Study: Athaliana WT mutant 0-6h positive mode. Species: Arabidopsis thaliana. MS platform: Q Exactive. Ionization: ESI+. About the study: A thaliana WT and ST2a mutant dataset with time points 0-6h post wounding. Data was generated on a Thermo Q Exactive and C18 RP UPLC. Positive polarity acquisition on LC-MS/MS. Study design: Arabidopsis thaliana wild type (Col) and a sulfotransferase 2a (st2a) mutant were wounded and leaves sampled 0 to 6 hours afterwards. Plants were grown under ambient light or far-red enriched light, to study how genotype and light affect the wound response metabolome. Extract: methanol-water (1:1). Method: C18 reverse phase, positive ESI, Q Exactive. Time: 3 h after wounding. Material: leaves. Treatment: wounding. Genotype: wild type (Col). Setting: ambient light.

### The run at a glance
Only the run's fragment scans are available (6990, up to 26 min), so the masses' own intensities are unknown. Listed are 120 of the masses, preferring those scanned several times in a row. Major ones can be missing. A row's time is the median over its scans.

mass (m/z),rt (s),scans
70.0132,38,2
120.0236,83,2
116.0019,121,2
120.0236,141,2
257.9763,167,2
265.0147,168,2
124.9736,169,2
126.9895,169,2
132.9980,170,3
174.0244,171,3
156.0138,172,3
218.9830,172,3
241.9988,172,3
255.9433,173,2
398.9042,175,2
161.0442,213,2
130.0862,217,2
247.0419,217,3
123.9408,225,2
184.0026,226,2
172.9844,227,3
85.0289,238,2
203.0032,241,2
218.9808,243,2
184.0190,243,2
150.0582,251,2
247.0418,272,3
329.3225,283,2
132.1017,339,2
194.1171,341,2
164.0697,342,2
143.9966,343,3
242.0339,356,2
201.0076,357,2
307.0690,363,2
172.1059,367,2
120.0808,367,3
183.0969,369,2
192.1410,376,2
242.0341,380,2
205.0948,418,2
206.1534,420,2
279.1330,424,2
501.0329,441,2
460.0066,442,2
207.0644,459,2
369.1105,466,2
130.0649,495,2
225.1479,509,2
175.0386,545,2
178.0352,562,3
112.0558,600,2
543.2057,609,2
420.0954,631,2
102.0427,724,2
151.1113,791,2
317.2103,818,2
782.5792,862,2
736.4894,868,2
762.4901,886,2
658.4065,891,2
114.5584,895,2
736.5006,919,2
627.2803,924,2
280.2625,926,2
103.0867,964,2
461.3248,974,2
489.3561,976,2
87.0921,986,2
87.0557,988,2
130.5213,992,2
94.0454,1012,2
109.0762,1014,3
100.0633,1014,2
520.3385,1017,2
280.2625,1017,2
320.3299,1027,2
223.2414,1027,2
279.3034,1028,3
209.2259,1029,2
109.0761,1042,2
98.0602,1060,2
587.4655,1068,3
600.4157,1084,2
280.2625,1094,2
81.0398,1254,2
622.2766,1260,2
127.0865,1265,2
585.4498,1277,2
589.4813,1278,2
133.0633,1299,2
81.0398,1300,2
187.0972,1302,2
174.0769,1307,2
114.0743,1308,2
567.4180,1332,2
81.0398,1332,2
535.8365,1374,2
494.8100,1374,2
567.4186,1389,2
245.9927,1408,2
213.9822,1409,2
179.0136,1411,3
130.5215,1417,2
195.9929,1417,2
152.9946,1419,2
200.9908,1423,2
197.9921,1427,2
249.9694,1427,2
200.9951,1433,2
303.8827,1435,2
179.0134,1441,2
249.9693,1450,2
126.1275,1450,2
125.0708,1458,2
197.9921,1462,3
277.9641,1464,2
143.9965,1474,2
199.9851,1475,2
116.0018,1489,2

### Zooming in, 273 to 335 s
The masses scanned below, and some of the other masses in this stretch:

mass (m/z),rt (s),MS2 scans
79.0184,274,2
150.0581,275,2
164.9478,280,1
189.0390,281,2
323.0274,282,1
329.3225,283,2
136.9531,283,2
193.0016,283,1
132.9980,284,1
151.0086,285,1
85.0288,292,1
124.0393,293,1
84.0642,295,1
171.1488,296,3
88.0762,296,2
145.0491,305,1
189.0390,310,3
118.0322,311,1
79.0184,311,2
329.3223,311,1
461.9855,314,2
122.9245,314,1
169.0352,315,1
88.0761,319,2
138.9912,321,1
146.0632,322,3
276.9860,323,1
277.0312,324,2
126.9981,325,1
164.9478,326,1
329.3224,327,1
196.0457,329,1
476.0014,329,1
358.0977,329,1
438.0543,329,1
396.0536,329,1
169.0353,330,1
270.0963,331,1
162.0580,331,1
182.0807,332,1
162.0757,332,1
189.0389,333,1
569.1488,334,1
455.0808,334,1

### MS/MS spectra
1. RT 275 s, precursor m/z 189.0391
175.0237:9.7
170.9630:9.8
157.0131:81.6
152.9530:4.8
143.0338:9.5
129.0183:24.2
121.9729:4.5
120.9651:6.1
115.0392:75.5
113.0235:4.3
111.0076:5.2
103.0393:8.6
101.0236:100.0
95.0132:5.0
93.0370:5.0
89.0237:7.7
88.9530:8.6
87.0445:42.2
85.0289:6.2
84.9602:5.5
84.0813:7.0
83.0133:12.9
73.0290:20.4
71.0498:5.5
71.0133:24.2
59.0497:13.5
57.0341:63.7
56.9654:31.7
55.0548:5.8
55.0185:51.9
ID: Ion formula C7H9O6+; adduct and structure open.
Peak assignments: 175.0237 = C6H7O6+ (loss of CH2); 157.0131 = C6H5O5+ (loss of CH4O); 143.0338 = C6H7O4+ (loss of CH2O2); 129.0183 = C5H5O4+ (loss of C2H4O2); 115.0392 = C5H7O3+ (loss of C2H2O3); 113.0235 = C5H5O3+ (loss of C2H4O3); 111.0076 = C5H3O3+ (loss of C2H6O3); 103.0393 = C4H7O3+ (loss of C3H2O3); 101.0236 = C4H5O3+ (loss of C3H4O3); 95.0132 = C5H3O2+ (loss of C2H6O4); 89.0237 = C3H5O3+; 87.0445 = C4H7O2+; 85.0289 = C4H5O2+; 83.0133 = C4H3O2+; 73.0290 = C3H5O2+; 71.0498 = C4H7O+; 71.0133 = C3H3O2+; 59.0497 = C3H7O+; 57.0341 = C3H5O+; 55.0548 = C4H7+; 55.0185 = C3H3O+

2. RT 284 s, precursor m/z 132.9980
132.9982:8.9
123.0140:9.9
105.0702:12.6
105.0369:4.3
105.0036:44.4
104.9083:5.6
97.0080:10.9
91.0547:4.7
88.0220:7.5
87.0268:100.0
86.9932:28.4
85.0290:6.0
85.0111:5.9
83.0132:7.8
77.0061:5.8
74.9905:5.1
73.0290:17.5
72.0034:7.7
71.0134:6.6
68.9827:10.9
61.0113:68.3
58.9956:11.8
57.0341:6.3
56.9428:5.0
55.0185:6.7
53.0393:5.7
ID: Mass differences fit CO to 105.0036, CH2O2 to 86.9932, CH2O2 + H2O to 68.9827. By mass alone: 55.0185 C3H3O+, 53.0393 C4H5+.

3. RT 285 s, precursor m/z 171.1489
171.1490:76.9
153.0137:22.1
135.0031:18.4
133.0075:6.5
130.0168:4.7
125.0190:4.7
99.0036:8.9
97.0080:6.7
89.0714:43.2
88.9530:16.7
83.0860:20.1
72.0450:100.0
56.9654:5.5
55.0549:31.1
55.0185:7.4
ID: Ion C9H19N2O+, likely [M+H]+ of C9H18N2O; structure open.
Chance of each structure for C9H18N2O [M+H]+: 35% 3-Cyclohexyl-1,1-dimethylurea, CN(C)C(=O)NC1CCCCC1; 65% none of these
Peak assignments: 171.1490 = C9H19N2O+ precursor; 89.0714 = C3H9N2O+ (loss of C6H10); 83.0860 = C6H11+ (loss of C3H8N2O); 72.0450 = C3H6NO+ (loss of C6H13N); 55.0549 = C4H7+; 55.0185 = C3H3O+

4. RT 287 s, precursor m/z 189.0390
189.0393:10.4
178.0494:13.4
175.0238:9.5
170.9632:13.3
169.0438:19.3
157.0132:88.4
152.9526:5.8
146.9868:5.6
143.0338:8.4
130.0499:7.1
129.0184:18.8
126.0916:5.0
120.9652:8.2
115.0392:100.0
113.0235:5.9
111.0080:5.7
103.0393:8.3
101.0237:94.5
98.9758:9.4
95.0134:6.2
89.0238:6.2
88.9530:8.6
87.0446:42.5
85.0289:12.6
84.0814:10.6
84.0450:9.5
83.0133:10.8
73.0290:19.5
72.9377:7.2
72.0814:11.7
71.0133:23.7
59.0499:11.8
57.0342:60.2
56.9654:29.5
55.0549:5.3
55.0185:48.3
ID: Ion C7H9O6+; neutral C7H8O6, RDBE 4; structure open.
Peak assignments: 189.0393 = C7H9O6+ precursor; 175.0238 = C6H7O6+ (loss of CH2); 157.0132 = C6H5O5+ (loss of CH4O); 143.0338 = C6H7O4+ (loss of CH2O2); 129.0184 = C5H5O4+ (loss of C2H4O2); 115.0392 = C5H7O3+ (loss of C2H2O3); 113.0235 = C5H5O3+ (loss of C2H4O3); 111.0080 = C5H3O3+ (loss of C2H6O3); 103.0393 = C4H7O3+ (loss of C3H2O3); 101.0237 = C4H5O3+ (loss of C3H4O3); 95.0134 = C5H3O2+ (loss of C2H6O4); 89.0238 = C3H5O3+; 87.0446 = C4H7O2+; 85.0289 = C4H5O2+; 83.0133 = C4H3O2+; 73.0290 = C3H5O2+; 71.0133 = C3H3O2+; 59.0499 = C3H7O+; 57.0342 = C3H5O+; 55.0549 = C4H7+; 55.0185 = C3H3O+

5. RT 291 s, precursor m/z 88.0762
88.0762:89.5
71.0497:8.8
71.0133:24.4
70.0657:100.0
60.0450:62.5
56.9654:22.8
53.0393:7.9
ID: Ion C4H10NO+, likely [M+H]+ of C4H9NO; structure open.
Chance of each structure for C4H9NO [M+H]+: 41% N-ethylacetamide, CCNC(C)=O; 6% 3-methylazetidin-2-ol, CC1CNC1O; 6% 1-methylazetidin-2-ol, CN1CCC1O; 4% 2-methylazetidin-2-ol, CC1(O)CCN1; 43% none of these
Peak assignments: 88.0762 = C4H10NO+ precursor; 71.0497 = C4H7O+ (loss of NH3); 70.0657 = C4H8N+ (loss of H2O); 60.0450 = C2H6NO+ (loss of C2H4); 53.0393 = C4H5+ (loss of H2O + NH3)

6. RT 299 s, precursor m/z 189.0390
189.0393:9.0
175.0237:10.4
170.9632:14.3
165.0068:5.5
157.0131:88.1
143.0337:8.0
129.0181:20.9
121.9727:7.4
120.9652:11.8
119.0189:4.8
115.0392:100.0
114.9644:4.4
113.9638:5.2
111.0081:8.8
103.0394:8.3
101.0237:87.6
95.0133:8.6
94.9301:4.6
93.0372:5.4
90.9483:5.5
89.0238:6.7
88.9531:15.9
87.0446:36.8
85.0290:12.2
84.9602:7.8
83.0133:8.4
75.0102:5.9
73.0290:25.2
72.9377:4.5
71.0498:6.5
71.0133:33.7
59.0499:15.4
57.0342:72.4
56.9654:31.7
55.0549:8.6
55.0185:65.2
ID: Ion formula C7H9O6+; adduct and structure open.
Peak assignments: 189.0393 = C7H9O6+ precursor; 175.0237 = C6H7O6+ (loss of CH2); 157.0131 = C6H5O5+ (loss of CH4O); 143.0337 = C6H7O4+ (loss of CH2O2); 129.0181 = C5H5O4+ (loss of C2H4O2); 115.0392 = C5H7O3+ (loss of C2H2O3); 111.0081 = C5H3O3+ (loss of C2H6O3); 103.0394 = C4H7O3+ (loss of C3H2O3); 101.0237 = C4H5O3+ (loss of C3H4O3); 95.0133 = C5H3O2+ (loss of C2H6O4); 89.0238 = C3H5O3+; 87.0446 = C4H7O2+; 85.0290 = C4H5O2+; 83.0133 = C4H3O2+; 73.0290 = C3H5O2+; 71.0498 = C4H7O+; 71.0133 = C3H3O2+; 59.0499 = C3H7O+; 57.0342 = C3H5O+; 55.0549 = C4H7+; 55.0185 = C3H3O+

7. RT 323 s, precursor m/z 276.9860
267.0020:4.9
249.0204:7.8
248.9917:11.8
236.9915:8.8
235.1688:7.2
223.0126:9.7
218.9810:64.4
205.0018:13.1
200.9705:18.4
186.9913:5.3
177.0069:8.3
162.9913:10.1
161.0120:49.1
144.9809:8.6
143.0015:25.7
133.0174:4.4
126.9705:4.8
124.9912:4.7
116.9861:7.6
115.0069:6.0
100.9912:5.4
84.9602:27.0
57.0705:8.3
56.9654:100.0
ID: Probably not a sample metabolite as such: calcium adduct ion, CaC7H9O9+.

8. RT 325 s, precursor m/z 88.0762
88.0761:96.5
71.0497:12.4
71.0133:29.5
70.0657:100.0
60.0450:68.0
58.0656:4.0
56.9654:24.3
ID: Ion C4H10NO+, likely [M+H]+ of C4H9NO; structure open.
Chance of each structure for C4H9NO [M+H]+: 41% N-ethylacetamide, CCNC(C)=O; 6% 3-methylazetidin-2-ol, CC1CNC1O; 6% 1-methylazetidin-2-ol, CN1CCC1O; 4% 2-methylazetidin-2-ol, CC1(O)CCN1; 43% none of these
Peak assignments: 88.0761 = C4H10NO+ precursor; 71.0497 = C4H7O+ (loss of NH3); 70.0657 = C4H8N+ (loss of H2O); 60.0450 = C2H6NO+ (loss of C2H4); 58.0656 = C3H8N+ (loss of CH2O)

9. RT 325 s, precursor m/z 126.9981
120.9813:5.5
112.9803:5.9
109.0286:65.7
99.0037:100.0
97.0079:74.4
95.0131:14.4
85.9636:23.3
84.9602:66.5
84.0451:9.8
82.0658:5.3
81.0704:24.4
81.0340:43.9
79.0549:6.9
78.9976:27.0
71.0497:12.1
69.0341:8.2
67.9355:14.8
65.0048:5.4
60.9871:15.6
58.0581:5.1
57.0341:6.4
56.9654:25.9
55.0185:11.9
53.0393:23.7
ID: Mass differences fit CO to 99.0037.

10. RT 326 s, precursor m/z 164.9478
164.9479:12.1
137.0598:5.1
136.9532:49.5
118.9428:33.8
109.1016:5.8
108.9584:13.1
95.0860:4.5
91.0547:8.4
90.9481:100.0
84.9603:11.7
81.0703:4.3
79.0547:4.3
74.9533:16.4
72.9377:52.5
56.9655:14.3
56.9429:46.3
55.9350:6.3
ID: Reads as inorganic or metal-containing ion.

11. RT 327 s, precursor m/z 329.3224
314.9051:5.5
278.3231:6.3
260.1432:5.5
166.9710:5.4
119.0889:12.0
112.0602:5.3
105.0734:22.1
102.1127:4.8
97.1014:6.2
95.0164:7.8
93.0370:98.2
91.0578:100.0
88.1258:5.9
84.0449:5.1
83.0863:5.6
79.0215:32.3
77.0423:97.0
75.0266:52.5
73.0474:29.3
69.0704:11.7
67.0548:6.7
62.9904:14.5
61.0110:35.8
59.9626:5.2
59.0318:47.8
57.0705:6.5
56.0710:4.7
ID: By mass alone: 97.1014 C7H13+, 84.0449 C4H6NO+, 83.0863 C6H11+, 69.0704 C5H9+, 67.0548 C5H7+, 57.0705 C4H9+.

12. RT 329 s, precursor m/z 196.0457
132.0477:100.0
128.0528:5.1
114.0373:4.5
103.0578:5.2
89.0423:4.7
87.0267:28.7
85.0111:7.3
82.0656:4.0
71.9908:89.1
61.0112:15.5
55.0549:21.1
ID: Ion C6H14NO2S2+, likely [M+H]+ of C6H13NO2S2; structure open.
Peak assignments: 132.0477 = C5H10NOS+ (loss of CH4OS); 128.0528 = C6H10NS+; 114.0373 = C5H8NS+; 103.0578 = C5H11S+ (loss of CH3NO2S); 89.0423 = C4H9S+; 87.0267 = C4H7S+; 85.0111 = C4H5S+; 82.0656 = C5H8N+; 71.9908 = C2H2NS+; 61.0112 = C2H5S+; 55.0549 = C4H7+

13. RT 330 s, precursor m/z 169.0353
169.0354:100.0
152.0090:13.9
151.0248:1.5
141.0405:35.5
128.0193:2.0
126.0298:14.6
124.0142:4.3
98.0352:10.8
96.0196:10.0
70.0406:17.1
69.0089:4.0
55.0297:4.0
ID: Putatively Uric acid (C5H4N4O3, [M+H]+): O=c1[nH]c(=O)c2[nH]c(=O)[nH]c2[nH]1. Compound class: Organoheterocyclic compounds > Imidazopyrimidines.
Peak assignments: 169.0354 = C5H5N4O3+ precursor; 151.0248 = C5H3N4O2+ (loss of H2O); 141.0405 = C4H5N4O2+ (loss of CO); 126.0298 = C4H4N3O2+ (loss of HNCO); 124.0142 = C4H2N3O2+ (loss of CH3NO); 98.0352 = C3H4N3O+ (loss of C2HNO2); 96.0196 = C3H2N3O+ (loss of C2H3NO2); 69.0089 = C2HN2O+; 55.0297 = C2H3N2+

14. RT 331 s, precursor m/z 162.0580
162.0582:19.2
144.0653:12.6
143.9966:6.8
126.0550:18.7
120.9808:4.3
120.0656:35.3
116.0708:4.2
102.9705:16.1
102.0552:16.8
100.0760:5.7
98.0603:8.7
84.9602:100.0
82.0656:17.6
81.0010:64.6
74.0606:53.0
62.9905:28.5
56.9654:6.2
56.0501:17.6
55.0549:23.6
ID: Ion C6H12NO2S+, likely [M+H]+ of C6H11NO2S; structure open. Likely class: Sulfonyls.
Peak assignments: 162.0582 = C6H12NO2S+ precursor; 126.0550 = C6H8NO2+; 116.0708 = C5H10NO2+ (loss of CH2S); 102.0552 = C4H8NO2+ (loss of C2H4S); 100.0760 = C5H10NO+ (loss of CH2OS); 98.0603 = C5H8NO+ (loss of CH4OS); 82.0656 = C5H8N+ (loss of CH4O2S); 81.0010 = CH5O2S+ (loss of C5H7N); 74.0606 = C3H8NO+ (loss of C3H4OS); 62.9905 = CH3OS+ (loss of C5H9NO); 56.0501 = C3H6N+; 55.0549 = C4H7+

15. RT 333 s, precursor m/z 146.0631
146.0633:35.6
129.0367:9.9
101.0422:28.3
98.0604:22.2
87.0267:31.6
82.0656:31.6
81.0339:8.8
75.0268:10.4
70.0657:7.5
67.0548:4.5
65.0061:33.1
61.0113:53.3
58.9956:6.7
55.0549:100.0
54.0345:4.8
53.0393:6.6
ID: Ion formula C6H12NOS+; adduct and structure open.
Peak assignments: 146.0633 = C6H12NOS+ precursor; 129.0367 = C6H9OS+ (loss of NH3); 101.0422 = C5H9S+ (loss of CH3NO); 98.0604 = C5H8NO+ (loss of CH4S); 87.0267 = C4H7S+ (loss of C2H5NO); 82.0656 = C5H8N+ (loss of CH4OS); 81.0339 = C5H5O+; 75.0268 = C3H7S+ (loss of C3H5NO); 70.0657 = C4H8N+ (loss of C2H4OS); 67.0548 = C5H7+ (loss of CH5NOS); 65.0061 = CH5OS+ (loss of C5H7N); 61.0113 = C2H5S+ (loss of C4H7NO); 58.9956 = C2H3S+ (loss of C4H9NO); 55.0549 = C4H7+ (loss of C2H5NOS); 54.0345 = C3H4N+ (loss of C3H8OS); 53.0393 = C4H5+ (loss of C2H7NOS)

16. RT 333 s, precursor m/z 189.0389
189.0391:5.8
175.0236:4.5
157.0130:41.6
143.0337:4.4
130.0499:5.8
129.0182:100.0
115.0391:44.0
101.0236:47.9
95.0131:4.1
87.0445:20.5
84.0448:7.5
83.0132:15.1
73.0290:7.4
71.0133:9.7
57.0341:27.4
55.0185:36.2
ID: Ion formula C7H9O6+; adduct and structure open.
Peak assignments: 189.0391 = C7H9O6+ precursor; 175.0236 = C6H7O6+ (loss of CH2); 157.0130 = C6H5O5+ (loss of CH4O); 143.0337 = C6H7O4+ (loss of CH2O2); 129.0182 = C5H5O4+ (loss of C2H4O2); 115.0391 = C5H7O3+ (loss of C2H2O3); 101.0236 = C4H5O3+ (loss of C3H4O3); 95.0131 = C5H3O2+ (loss of C2H6O4); 87.0445 = C4H7O2+; 83.0132 = C4H3O2+; 73.0290 = C3H5O2+; 71.0133 = C3H3O2+; 57.0341 = C3H5O+; 55.0185 = C3H3O+

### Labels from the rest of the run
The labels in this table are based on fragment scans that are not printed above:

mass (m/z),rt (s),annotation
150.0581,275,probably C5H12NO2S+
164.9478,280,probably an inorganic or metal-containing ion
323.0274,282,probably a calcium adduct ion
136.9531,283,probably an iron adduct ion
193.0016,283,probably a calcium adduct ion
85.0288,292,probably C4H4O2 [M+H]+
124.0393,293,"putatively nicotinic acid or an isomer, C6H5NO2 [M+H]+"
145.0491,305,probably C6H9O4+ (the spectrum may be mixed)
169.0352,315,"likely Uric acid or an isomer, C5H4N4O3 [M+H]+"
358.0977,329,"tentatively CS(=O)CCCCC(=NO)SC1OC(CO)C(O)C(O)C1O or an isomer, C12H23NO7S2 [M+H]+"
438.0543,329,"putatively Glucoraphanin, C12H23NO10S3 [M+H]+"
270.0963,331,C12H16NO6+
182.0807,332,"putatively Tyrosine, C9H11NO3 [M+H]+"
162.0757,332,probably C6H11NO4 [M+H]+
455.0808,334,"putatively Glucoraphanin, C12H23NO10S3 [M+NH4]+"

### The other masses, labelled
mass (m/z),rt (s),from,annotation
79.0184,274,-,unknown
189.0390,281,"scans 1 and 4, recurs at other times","C7H9O6+ (perhaps background, or a peak's tail)"
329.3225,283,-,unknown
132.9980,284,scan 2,unknown
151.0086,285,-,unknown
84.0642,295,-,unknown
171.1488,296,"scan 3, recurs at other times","probably C9H18N2O [M+H]+ (perhaps background, or a peak's tail)"
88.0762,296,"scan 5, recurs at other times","probably C4H9NO [M+H]+ (perhaps background, or a peak's tail)"
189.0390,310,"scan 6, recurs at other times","C7H9O6+ (perhaps background, or a peak's tail)"
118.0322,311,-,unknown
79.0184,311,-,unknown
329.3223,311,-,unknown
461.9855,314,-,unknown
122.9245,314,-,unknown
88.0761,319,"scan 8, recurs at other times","probably C4H9NO [M+H]+ (perhaps background, or a peak's tail)"
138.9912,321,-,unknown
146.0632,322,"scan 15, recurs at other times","C6H12NOS+ (perhaps background, or a peak's tail)"
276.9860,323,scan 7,probably a calcium adduct ion
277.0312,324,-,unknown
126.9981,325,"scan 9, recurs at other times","unknown (perhaps background, or a peak's tail)"
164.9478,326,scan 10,probably an inorganic or metal-containing ion
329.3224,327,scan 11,unknown
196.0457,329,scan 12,probably C6H13NO2S2 [M+H]+
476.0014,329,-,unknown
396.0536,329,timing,probably [M+K]+ of the molecule that gives 358.0977 (tentatively CS(=O)CCCCC(=NO)SC1OC(CO)C(O)C(O)C1O or an isomer)
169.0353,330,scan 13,"putatively Uric acid, C5H4N4O3 [M+H]+"
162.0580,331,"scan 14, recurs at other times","probably C6H11NO2S [M+H]+ (perhaps background, or a peak's tail)"
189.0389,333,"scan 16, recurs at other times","C7H9O6+ (perhaps background, or a peak's tail)"
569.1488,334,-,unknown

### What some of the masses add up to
- At 329 s, 2 masses probably come from one molecule, tentatively CS(=O)CCCCC(=NO)SC1OC(CO)C(O)C(O)C1O or an isomer (C12H23NO7S2): 358.0977 [M+H]+ and 396.0536 [M+K]+.